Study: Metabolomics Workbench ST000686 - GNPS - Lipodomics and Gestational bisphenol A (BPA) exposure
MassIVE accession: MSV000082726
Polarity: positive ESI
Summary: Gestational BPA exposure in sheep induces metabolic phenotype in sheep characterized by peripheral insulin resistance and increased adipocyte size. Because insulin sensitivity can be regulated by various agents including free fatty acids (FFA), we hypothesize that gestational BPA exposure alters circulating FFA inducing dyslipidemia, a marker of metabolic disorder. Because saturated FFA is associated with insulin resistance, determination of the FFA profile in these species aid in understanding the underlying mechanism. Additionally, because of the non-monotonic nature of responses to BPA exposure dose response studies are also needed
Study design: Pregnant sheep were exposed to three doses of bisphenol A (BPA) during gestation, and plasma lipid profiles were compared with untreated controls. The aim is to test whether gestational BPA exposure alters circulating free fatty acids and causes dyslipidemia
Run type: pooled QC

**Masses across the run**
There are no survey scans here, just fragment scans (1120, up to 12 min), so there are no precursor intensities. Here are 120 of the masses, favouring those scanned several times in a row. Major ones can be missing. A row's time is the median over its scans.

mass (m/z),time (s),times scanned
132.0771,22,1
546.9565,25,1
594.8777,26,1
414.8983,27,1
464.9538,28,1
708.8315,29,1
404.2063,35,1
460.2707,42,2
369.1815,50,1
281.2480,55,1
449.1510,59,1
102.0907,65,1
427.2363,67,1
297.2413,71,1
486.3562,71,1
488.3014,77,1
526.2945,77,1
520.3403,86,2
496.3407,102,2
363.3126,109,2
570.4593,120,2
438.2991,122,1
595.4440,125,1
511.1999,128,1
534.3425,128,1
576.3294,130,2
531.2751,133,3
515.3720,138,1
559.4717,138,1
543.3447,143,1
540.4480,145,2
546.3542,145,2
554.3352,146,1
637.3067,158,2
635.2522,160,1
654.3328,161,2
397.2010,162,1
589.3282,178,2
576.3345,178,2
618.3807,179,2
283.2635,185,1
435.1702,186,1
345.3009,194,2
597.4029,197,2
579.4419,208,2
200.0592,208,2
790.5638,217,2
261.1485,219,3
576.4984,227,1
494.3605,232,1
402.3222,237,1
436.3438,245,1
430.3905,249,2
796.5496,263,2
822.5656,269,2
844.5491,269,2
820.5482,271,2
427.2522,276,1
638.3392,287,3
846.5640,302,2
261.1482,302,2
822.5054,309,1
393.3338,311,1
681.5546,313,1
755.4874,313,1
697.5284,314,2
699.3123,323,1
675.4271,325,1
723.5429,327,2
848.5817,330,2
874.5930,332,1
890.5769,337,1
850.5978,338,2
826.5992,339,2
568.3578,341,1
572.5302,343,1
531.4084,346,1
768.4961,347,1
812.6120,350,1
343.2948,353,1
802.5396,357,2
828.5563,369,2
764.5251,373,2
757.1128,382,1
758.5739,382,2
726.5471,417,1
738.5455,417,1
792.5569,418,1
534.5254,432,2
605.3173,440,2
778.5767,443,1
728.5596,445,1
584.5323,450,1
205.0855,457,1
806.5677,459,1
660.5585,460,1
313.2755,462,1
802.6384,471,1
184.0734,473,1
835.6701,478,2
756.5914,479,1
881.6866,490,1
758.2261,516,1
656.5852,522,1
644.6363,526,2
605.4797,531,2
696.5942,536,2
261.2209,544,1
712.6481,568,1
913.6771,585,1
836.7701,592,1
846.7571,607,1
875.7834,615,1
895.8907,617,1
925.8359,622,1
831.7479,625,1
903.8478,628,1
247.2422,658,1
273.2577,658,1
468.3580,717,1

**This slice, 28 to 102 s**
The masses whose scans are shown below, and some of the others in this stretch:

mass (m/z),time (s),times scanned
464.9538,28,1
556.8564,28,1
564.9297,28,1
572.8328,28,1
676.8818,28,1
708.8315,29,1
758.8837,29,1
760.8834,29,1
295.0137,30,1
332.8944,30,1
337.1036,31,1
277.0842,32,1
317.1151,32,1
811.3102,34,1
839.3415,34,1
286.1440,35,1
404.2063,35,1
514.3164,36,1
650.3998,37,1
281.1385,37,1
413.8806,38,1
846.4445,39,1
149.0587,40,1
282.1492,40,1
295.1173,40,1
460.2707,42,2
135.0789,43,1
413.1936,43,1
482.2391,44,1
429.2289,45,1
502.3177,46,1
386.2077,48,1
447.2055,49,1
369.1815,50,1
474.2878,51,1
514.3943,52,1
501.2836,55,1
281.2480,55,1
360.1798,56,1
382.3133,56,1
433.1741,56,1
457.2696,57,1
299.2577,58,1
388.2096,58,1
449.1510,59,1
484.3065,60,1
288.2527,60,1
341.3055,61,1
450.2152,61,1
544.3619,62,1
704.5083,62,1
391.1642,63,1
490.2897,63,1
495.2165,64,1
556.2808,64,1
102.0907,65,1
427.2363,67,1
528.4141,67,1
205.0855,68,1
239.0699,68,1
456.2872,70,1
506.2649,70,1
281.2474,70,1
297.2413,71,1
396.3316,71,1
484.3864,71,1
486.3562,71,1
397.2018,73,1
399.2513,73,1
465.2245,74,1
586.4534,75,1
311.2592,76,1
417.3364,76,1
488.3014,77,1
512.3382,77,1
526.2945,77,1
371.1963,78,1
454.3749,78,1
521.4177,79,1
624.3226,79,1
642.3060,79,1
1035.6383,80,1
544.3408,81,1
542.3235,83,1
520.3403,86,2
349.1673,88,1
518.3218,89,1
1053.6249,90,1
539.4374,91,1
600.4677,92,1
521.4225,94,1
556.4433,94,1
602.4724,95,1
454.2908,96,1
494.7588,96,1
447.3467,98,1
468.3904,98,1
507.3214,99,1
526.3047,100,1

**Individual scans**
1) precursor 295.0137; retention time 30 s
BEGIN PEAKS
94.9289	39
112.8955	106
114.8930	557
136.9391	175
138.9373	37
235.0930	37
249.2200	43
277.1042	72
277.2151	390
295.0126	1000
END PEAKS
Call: Reads as inorganic or metal-containing ion. Estimated probability 0.80.

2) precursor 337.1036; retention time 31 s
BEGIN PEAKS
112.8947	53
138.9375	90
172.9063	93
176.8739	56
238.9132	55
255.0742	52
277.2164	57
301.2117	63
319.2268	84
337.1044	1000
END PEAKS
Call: Ion formula probably C18H18NaO5+. Another ion of the same compound would help confirm this.

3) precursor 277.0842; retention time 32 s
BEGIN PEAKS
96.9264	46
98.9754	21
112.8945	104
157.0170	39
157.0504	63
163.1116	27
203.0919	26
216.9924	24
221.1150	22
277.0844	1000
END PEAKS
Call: No formula scored well. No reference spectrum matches.

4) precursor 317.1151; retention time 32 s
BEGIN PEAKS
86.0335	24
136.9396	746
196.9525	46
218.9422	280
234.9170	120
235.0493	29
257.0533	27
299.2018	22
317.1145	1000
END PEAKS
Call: Ion formula probably C19H18NaO3+. Another ion of the same compound would help confirm this.

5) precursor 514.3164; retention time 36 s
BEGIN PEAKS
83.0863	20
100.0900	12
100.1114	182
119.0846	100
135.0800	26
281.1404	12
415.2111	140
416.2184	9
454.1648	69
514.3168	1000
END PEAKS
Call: By mass alone: 119.0846 C9H11+, 100.1114 C6H14N+, 83.0863 C6H11+. No formula scored well. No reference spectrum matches.

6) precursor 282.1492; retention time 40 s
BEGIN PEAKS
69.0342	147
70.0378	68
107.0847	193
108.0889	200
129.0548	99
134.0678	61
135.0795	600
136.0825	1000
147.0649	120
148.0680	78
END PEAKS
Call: By mass alone: 107.0847 C8H11+, 69.0342 C4H5O+. No formula scored well. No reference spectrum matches.

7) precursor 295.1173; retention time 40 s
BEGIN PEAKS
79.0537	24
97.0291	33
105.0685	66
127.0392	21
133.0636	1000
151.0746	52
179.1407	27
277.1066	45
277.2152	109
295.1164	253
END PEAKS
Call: Ion formula probably C15H19O6+. This scan alone may not settle the call. Estimated probability 0.90.
Assigned peaks:
105.0685 C8H9+
133.0636 C9H9O+
151.0746 C9H11O2+
277.1066 C15H17O5+ (H2O lost)
295.1164 C15H19O6+ precursor

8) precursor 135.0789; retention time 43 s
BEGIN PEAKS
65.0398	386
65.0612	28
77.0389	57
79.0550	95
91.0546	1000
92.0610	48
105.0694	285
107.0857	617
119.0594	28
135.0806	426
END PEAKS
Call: By mass alone: 107.0857 C8H11+, 105.0694 C8H9+, 91.0546 C7H7+, 79.0550 C6H7+, 77.0389 C6H5+. Possible markers: 91.0546 (benzyl or tropylium). No formula scored well. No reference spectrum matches.

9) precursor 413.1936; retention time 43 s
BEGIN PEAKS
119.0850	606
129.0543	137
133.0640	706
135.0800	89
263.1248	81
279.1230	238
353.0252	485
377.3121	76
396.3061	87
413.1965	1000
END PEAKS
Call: By mass alone: 119.0850 C9H11+. No formula scored well. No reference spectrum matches.

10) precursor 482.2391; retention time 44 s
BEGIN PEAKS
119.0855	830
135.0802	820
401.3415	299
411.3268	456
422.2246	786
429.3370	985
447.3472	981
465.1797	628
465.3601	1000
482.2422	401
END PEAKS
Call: Ion formula probably C24H36NO9+. This spectrum alone may not be enough to confirm it.

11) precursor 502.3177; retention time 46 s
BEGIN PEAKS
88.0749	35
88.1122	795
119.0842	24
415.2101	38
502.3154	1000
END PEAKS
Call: By mass alone: 88.1122 C5H14N+. Ranked ion formulas (unconfirmed): C29H44NO6+ 0.59. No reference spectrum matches.

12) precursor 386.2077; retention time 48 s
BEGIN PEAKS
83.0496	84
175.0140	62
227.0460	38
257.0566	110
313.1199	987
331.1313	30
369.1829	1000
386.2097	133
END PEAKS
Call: Ion formula probably C19H33NO5P+. Estimated probability 0.57.
Assigned peaks:
83.0496 C5H7O+
175.0140 C6H8O4P+
257.0566 C11H14O5P+
313.1199 C15H22O5P+ (C4H11N lost)
369.1829 C19H30O5P+ (NH3 lost)
386.2097 C19H33NO5P+ precursor

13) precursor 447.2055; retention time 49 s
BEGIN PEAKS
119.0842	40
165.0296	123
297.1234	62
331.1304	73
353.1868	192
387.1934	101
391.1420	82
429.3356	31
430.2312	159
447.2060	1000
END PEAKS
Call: Mass differences fit C4H8 to 391.1420. No formula scored well. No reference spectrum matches.

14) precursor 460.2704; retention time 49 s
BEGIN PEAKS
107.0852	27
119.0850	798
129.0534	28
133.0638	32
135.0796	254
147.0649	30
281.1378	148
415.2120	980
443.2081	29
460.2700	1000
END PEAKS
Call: Ion formula probably C26H38NO6+. Estimated probability 0.59.
Assigned peaks:
119.0850 C9H11+
135.0796 C9H11O+
281.1378 C15H21O5+
415.2120 C24H31O6+ (C2H7N lost)
460.2700 C26H38NO6+ precursor

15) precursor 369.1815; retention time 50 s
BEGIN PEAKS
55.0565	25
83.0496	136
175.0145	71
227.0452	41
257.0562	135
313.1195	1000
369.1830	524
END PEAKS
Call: Ion formula probably C21H25N2O4+. Estimated probability 0.73.
Assigned peaks:
83.0496 C5H7O+
227.0452 C12H7N2O3+
257.0562 C13H9N2O4+
313.1195 C17H17N2O4+ (C4H8 lost)
369.1830 C21H25N2O4+ precursor

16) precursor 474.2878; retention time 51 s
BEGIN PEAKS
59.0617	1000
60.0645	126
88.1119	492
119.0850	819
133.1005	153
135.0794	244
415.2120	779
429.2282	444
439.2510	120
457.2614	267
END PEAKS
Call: Mass differences fit C2H7N to 429.2282, C3H9N to 415.2120. By mass alone: 133.1005 C10H13+, 119.0850 C9H11+, 88.1119 C5H14N+. No formula scored well. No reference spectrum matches.

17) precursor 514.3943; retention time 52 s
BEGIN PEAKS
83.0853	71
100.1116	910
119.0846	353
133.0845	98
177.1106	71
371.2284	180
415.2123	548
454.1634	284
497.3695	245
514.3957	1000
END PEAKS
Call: By mass alone: 100.1116 C6H14N+, 83.0853 C6H11+. No formula scored well. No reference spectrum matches.

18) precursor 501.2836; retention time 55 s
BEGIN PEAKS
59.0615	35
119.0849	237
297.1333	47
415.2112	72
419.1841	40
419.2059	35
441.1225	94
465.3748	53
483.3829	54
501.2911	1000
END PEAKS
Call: By mass alone: 119.0849 C9H11+. No formula scored well. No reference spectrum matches.

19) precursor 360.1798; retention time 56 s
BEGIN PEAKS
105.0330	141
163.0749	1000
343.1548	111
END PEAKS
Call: Tentatively Di(propylene glycol) dibenzoate, CC(COCC(C)OC(=O)c1ccccc1)OC(=O)c1ccccc1 or a related isomer (C20H22O5, [M+NH4]+). Estimated probability 0.64.
Assigned peaks:
105.0330 C7H5O+
163.0749 C10H11O2+
343.1548 C20H23O5+ (NH3 lost)
Ranked candidates for C20H22O5 [M+NH4]+:
29% Di(propylene glycol) dibenzoate, CC(COCC(C)OC(=O)c1ccccc1)OC(=O)c1ccccc1
10% 2-(2-benzoyloxypropoxy)propyl benzoate, CC(COC(=O)c1ccccc1)OCC(C)OC(=O)c1ccccc1
8% 2-(1-benzoyloxypropan-2-yloxy)propyl benzoate, CC(COC(=O)c1ccccc1)OC(C)COC(=O)c1ccccc1
7% 3-(3-benzoyloxypropoxy)propyl benzoate, O=C(OCCCOCCCOC(=O)c1ccccc1)c1ccccc1
46% none of these

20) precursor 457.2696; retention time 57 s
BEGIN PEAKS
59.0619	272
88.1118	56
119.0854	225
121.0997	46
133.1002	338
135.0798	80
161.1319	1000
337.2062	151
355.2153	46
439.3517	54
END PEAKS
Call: By mass alone: 161.1319 C12H17+, 119.0854 C9H11+, 88.1118 C5H14N+. No formula scored well. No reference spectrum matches.

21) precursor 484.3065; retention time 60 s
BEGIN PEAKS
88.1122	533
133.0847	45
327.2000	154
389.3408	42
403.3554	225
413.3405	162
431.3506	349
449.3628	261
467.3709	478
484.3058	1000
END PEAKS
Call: By mass alone: 88.1122 C5H14N+. No formula scored well. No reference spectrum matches.

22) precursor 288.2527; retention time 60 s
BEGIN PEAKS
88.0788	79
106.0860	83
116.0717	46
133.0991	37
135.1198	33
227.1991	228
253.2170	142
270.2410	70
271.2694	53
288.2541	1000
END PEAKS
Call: Ion formula probably C16H34NO3+. This scan alone may not settle the call. Estimated probability 0.70.
Assigned peaks:
106.0860 C4H12NO2+
227.1991 C14H27O2+ (C2H7NO lost)
253.2170 C16H29O2+ (H2O + NH3 lost)
270.2410 C16H32NO2+ (H2O lost)
288.2541 C16H34NO3+ precursor
Ranked candidates for C16H33NO3 [M+H]+:
24% Lauryl diethanolamide, CCCCCCCCCCCC(=O)N(CCO)CCO
76% none of these

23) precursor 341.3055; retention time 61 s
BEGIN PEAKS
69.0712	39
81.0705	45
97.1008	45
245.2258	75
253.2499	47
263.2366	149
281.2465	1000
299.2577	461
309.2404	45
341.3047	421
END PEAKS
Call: C21H41O3+; most likely C21H40O3 as [M+H]+. No structure assigned. Estimated probability 0.73.
Assigned peaks:
81.0705 C6H9+
97.1008 C7H13+
245.2258 C18H29+
263.2366 C18H31O+
281.2465 C18H33O2+ (C3H8O lost)
299.2577 C18H35O3+ (C3H6 lost)
341.3047 C21H41O3+ precursor

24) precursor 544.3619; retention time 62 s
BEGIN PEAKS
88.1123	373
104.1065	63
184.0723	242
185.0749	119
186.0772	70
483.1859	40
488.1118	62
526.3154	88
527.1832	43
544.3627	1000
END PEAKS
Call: By mass alone: 104.1065 C5H14NO+, 88.1123 C5H14N+. Possible markers: 104.1065 (choline). No formula scored well. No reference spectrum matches.

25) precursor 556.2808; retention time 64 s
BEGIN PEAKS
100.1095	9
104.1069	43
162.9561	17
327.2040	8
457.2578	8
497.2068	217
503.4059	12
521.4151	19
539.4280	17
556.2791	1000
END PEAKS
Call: Mass differences fit C3H9N to 497.2068. By mass alone: 104.1069 C5H14NO+. Possible markers: 104.1069 (choline). No formula scored well. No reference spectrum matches.

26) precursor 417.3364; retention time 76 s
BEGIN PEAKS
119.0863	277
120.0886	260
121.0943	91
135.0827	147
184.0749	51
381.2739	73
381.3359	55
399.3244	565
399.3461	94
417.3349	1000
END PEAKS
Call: C27H45O3+; most likely C27H44O3 as [M+H]+. No structure assigned. Estimated probability 0.75.
Assigned peaks:
119.0863 C9H11+
399.3244 C27H43O2+ (H2O lost)
417.3349 C27H45O3+ precursor
Ranked candidates for C27H44O3 [M+H]+:
8% 5alpha,8alpha-epidioxycholest-6-en-3beta-ol, CC(C)CCCC(C)C1CCC2C1(C)CCC1C23C=CC2(CC(O)CCC12C)OO3
5% 7-keto-25-hydroxycholesterol, CC(CCCC(C)(C)O)C1CCC2C3C(=O)C=C4CC(O)CCC4(C)C3CCC12C
87% none of these

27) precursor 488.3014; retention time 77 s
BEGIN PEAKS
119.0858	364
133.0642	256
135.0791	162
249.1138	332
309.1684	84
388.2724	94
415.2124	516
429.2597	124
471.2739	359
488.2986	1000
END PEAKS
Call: Ion formula probably C28H42NO6+. This scan alone may not settle the call. Estimated probability 0.86.
Assigned peaks:
119.0858 C9H11+
133.0642 C9H9O+
135.0791 C9H11O+
249.1138 C17H15NO+•
309.1684 C17H25O5+
415.2124 C24H31O6+ (C4H11N lost)
429.2597 C26H37O5+ (C2H5NO lost)
471.2739 C28H39O6+ (NH3 lost)
488.2986 C28H42NO6+ precursor

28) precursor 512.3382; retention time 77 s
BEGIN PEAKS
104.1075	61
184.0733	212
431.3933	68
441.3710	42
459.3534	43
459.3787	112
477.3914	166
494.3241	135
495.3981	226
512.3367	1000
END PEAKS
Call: Ion formula probably C24H51NO8P+.

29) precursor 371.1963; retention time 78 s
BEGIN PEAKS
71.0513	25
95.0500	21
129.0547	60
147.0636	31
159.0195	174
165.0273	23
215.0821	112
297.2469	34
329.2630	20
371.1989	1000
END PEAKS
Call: By mass alone: 95.0500 C6H7O+. Ranked ion formulas (unconfirmed): C21H27N2O4+ 0.14. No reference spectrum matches.

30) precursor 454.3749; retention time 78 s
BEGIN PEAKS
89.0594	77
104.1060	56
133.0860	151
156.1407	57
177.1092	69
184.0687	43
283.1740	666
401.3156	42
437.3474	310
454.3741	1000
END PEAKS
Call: Tentatively CCCCCCCCCCCOCCOCCOCCOCCOCCOCCO or a related isomer (C23H48O7, [M+NH4]+). Estimated probability 0.50. Likely class: Organooxygen compounds.
Assigned peaks:
89.0594 C4H9O2+
133.0860 C6H13O3+
283.1740 C12H27O7+
437.3474 C23H49O7+ (NH3 lost)
454.3741 C23H52NO7+ precursor
Ranked candidates for C23H48O7 [M+NH4]+:
39% CCCCCCCCCCCOCCOCCOCCOCCOCCOCCO
3% CCCCCCCCCC(C)OCCOCCOCCOCCOCCOCCO (in silico)
58% none of these

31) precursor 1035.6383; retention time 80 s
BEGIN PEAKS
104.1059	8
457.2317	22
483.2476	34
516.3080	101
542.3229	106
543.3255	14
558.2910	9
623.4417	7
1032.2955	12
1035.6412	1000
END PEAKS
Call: Ion formula probably C52H97N2O14P2+. Another ion of the same compound would help confirm this. Estimated probability 0.61.
Assigned peaks:
104.1059 C5H14NO+
1035.6412 C52H97N2O14P2+ precursor

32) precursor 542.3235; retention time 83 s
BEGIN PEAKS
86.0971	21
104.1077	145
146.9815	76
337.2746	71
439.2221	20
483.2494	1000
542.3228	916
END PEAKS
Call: C26H50NNaO7P+; most likely C26H50NO7P as [M+Na]+. No structure assigned. Estimated probability 0.97. Likely class: Glycerophospholipids.
Assigned peaks:
104.1077 C5H14NO+
146.9815 C2H5NaO4P+
337.2746 C21H37O3+
483.2494 C23H41NaO7P+ (C3H9N lost)
542.3228 C26H50NNaO7P+ precursor

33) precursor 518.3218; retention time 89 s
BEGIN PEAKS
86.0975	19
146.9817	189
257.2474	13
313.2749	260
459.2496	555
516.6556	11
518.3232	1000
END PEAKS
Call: A weak lead: LPC 16:0, C24H50NO7P, [M+Na]+. Estimated probability 0.64.
Assigned peaks:
146.9817 C2H5NaO4P+
313.2749 C19H37O3+
459.2496 C21H41NaO7P+ (C3H9N lost)
518.3232 C24H50NNaO7P+ precursor

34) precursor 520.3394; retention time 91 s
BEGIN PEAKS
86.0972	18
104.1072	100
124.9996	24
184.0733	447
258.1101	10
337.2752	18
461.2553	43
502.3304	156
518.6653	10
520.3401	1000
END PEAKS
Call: Elutes with scan 32, and the two masses fit one molecule, C26H50NO7P, as [M+Na]+ there and [M+H]+ here. LPC 18:2, C26H50NO7P, [M+H]+; lysophosphatidylcholine by its class-specific fragments.
Assigned peaks:
86.0972 C5H12N+
104.1072 C5H14NO+
124.9996 C2H6O4P+
184.0733 C5H15NO4P+
502.3304 C26H49NO6P+ (H2O lost)
520.3401 C26H51NO7P+ precursor

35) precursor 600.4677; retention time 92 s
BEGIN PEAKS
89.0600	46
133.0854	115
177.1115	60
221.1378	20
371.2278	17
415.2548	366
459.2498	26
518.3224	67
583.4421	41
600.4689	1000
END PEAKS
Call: Tentatively Polidocanol, CCCCCCCCCCCCOCCOCCOCCOCCOCCOCCOCCOCCOCCO or a related isomer (C30H62O10, [M+NH4]+). Estimated probability 0.66.
Assigned peaks:
89.0600 C4H9O2+
133.0854 C6H13O3+
177.1115 C8H17O4+
221.1378 C10H21O5+
371.2278 C16H35O9+
415.2548 C18H39O10+
583.4421 C30H63O10+ (NH3 lost)
600.4689 C30H66NO10+ precursor

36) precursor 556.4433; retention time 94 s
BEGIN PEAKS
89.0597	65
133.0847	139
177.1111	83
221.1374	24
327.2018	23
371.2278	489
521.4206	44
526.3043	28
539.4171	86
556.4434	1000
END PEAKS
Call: Likely Octaethylene glycol monododecyl ether, CCCCCCCCCCCCOCCOCCOCCOCCOCCOCCOCCOCCO or a close isomer (C28H58O9, [M+NH4]+). Estimated probability 0.71.
Assigned peaks:
89.0597 C4H9O2+
133.0847 C6H13O3+
177.1111 C8H17O4+
221.1374 C10H21O5+
327.2018 C14H31O8+
371.2278 C16H35O9+
539.4171 C28H59O9+ (NH3 lost)
556.4434 C28H62NO9+ precursor

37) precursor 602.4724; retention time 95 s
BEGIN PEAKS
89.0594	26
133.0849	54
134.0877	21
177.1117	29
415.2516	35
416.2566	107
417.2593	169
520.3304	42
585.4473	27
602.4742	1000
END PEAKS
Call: By mass alone: 89.0594 C4H9O2+. Possible markers: 89.0594 (polyethylene glycol unit). No formula scored well. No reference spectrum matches.

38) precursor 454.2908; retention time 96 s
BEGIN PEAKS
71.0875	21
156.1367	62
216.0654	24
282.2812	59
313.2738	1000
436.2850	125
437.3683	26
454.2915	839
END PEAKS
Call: No formula scored well. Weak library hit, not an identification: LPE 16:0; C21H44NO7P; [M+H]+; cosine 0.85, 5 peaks.

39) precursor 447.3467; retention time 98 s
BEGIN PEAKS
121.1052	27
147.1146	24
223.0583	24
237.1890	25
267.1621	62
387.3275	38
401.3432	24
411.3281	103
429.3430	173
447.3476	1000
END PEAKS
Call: Ion formula probably C28H47O4+.

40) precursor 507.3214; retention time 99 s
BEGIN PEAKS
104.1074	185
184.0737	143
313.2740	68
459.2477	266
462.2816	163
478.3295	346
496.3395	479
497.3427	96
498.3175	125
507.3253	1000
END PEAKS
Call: By mass alone: 104.1074 C5H14NO+. Possible markers: 104.1074 (choline). No formula scored well. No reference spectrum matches.

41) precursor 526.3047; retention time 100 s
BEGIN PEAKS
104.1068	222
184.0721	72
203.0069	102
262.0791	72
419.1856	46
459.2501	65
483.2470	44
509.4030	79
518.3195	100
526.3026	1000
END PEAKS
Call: By mass alone: 104.1068 C5H14NO+. Possible markers: 104.1068 (choline). No formula scored well. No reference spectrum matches.

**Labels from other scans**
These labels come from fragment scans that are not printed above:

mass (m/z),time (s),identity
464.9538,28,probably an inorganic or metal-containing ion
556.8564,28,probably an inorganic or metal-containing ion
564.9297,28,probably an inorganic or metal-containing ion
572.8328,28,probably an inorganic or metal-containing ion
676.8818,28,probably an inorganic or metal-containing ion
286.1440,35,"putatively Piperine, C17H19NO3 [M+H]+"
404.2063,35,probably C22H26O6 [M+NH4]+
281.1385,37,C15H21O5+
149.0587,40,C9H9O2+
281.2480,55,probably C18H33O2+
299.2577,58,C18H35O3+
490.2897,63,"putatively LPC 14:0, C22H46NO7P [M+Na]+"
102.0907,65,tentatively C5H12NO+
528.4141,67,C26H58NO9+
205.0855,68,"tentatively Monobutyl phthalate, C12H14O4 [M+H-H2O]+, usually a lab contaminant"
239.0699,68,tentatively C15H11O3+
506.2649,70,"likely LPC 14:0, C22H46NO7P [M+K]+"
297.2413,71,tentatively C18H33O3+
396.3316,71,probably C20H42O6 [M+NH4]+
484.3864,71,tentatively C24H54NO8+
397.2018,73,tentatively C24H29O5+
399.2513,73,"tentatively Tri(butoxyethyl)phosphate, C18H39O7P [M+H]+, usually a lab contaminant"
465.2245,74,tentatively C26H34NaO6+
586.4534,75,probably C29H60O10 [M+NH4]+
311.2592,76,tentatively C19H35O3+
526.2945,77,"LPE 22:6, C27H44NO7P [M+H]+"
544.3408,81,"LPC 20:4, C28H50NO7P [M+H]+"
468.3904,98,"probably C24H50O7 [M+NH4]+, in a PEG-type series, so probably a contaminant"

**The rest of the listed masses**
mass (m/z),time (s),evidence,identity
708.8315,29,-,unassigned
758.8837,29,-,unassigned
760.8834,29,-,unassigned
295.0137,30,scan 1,probably an inorganic or metal-containing ion
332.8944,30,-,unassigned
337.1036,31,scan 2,tentatively C18H18NaO5+
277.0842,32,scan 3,unassigned
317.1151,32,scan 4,tentatively C19H18NaO3+
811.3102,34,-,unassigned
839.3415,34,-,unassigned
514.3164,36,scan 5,unassigned
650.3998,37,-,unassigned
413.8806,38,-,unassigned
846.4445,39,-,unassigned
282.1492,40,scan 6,unassigned
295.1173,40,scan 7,tentatively C15H19O6+
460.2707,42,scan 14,tentatively C26H38NO6+
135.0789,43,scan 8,unassigned
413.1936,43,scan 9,unassigned
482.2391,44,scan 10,tentatively C24H36NO9+
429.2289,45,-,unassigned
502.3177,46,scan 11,unassigned
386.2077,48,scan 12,tentatively C19H33NO5P+
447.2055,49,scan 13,unassigned
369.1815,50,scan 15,tentatively C21H25N2O4+
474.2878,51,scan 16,unassigned
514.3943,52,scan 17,unassigned
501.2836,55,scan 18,unassigned
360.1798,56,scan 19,"tentatively Di(propylene glycol) dibenzoate or an isomer, C20H22O5 [M+NH4]+, usually a lab contaminant"
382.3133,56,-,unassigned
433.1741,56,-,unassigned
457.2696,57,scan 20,unassigned
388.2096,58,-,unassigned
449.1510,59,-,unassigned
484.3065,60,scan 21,unassigned
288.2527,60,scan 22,tentatively C16H34NO3+
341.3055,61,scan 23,probably C21H40O3 [M+H]+
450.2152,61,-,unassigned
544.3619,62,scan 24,unassigned
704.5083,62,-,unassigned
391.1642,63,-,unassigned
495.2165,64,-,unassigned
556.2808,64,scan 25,unassigned
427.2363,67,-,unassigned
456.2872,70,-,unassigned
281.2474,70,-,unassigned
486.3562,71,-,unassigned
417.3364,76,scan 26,probably C27H44O3 [M+H]+
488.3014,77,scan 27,tentatively C28H42NO6+
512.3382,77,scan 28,tentatively C24H51NO8P+
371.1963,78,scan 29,unassigned
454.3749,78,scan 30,"tentatively CCCCCCCCCCCOCCOCCOCCOCCOCCOCCO or an isomer, C23H48O7 [M+NH4]+, usually a lab contaminant"
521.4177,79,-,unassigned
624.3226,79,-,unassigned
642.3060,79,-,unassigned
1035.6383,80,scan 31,tentatively C52H97N2O14P2+
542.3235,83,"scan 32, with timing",probably [M+Na]+ of the molecule that gives 520.3403 (LPC 18:2)
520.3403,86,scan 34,"LPC 18:2, C26H50NO7P [M+H]+"
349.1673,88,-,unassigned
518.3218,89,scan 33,"tentatively LPC 16:0, C24H50NO7P [M+Na]+"
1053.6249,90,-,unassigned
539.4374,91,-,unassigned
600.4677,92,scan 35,"tentatively Polidocanol or an isomer, C30H62O10 [M+NH4]+, usually a lab contaminant"
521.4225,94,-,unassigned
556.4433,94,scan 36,"likely Octaethylene glycol monododecyl ether or an isomer, C28H58O9 [M+NH4]+, usually a lab contaminant"
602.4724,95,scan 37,unassigned
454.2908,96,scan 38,unassigned
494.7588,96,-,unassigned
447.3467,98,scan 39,tentatively C28H47O4+
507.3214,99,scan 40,unassigned
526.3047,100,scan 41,unassigned

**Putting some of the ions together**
- At 86 s, 2 masses probably come from one molecule, LPC 18:2 (C26H50NO7P): 520.3403 [M+H]+ and 542.3235 [M+Na]+.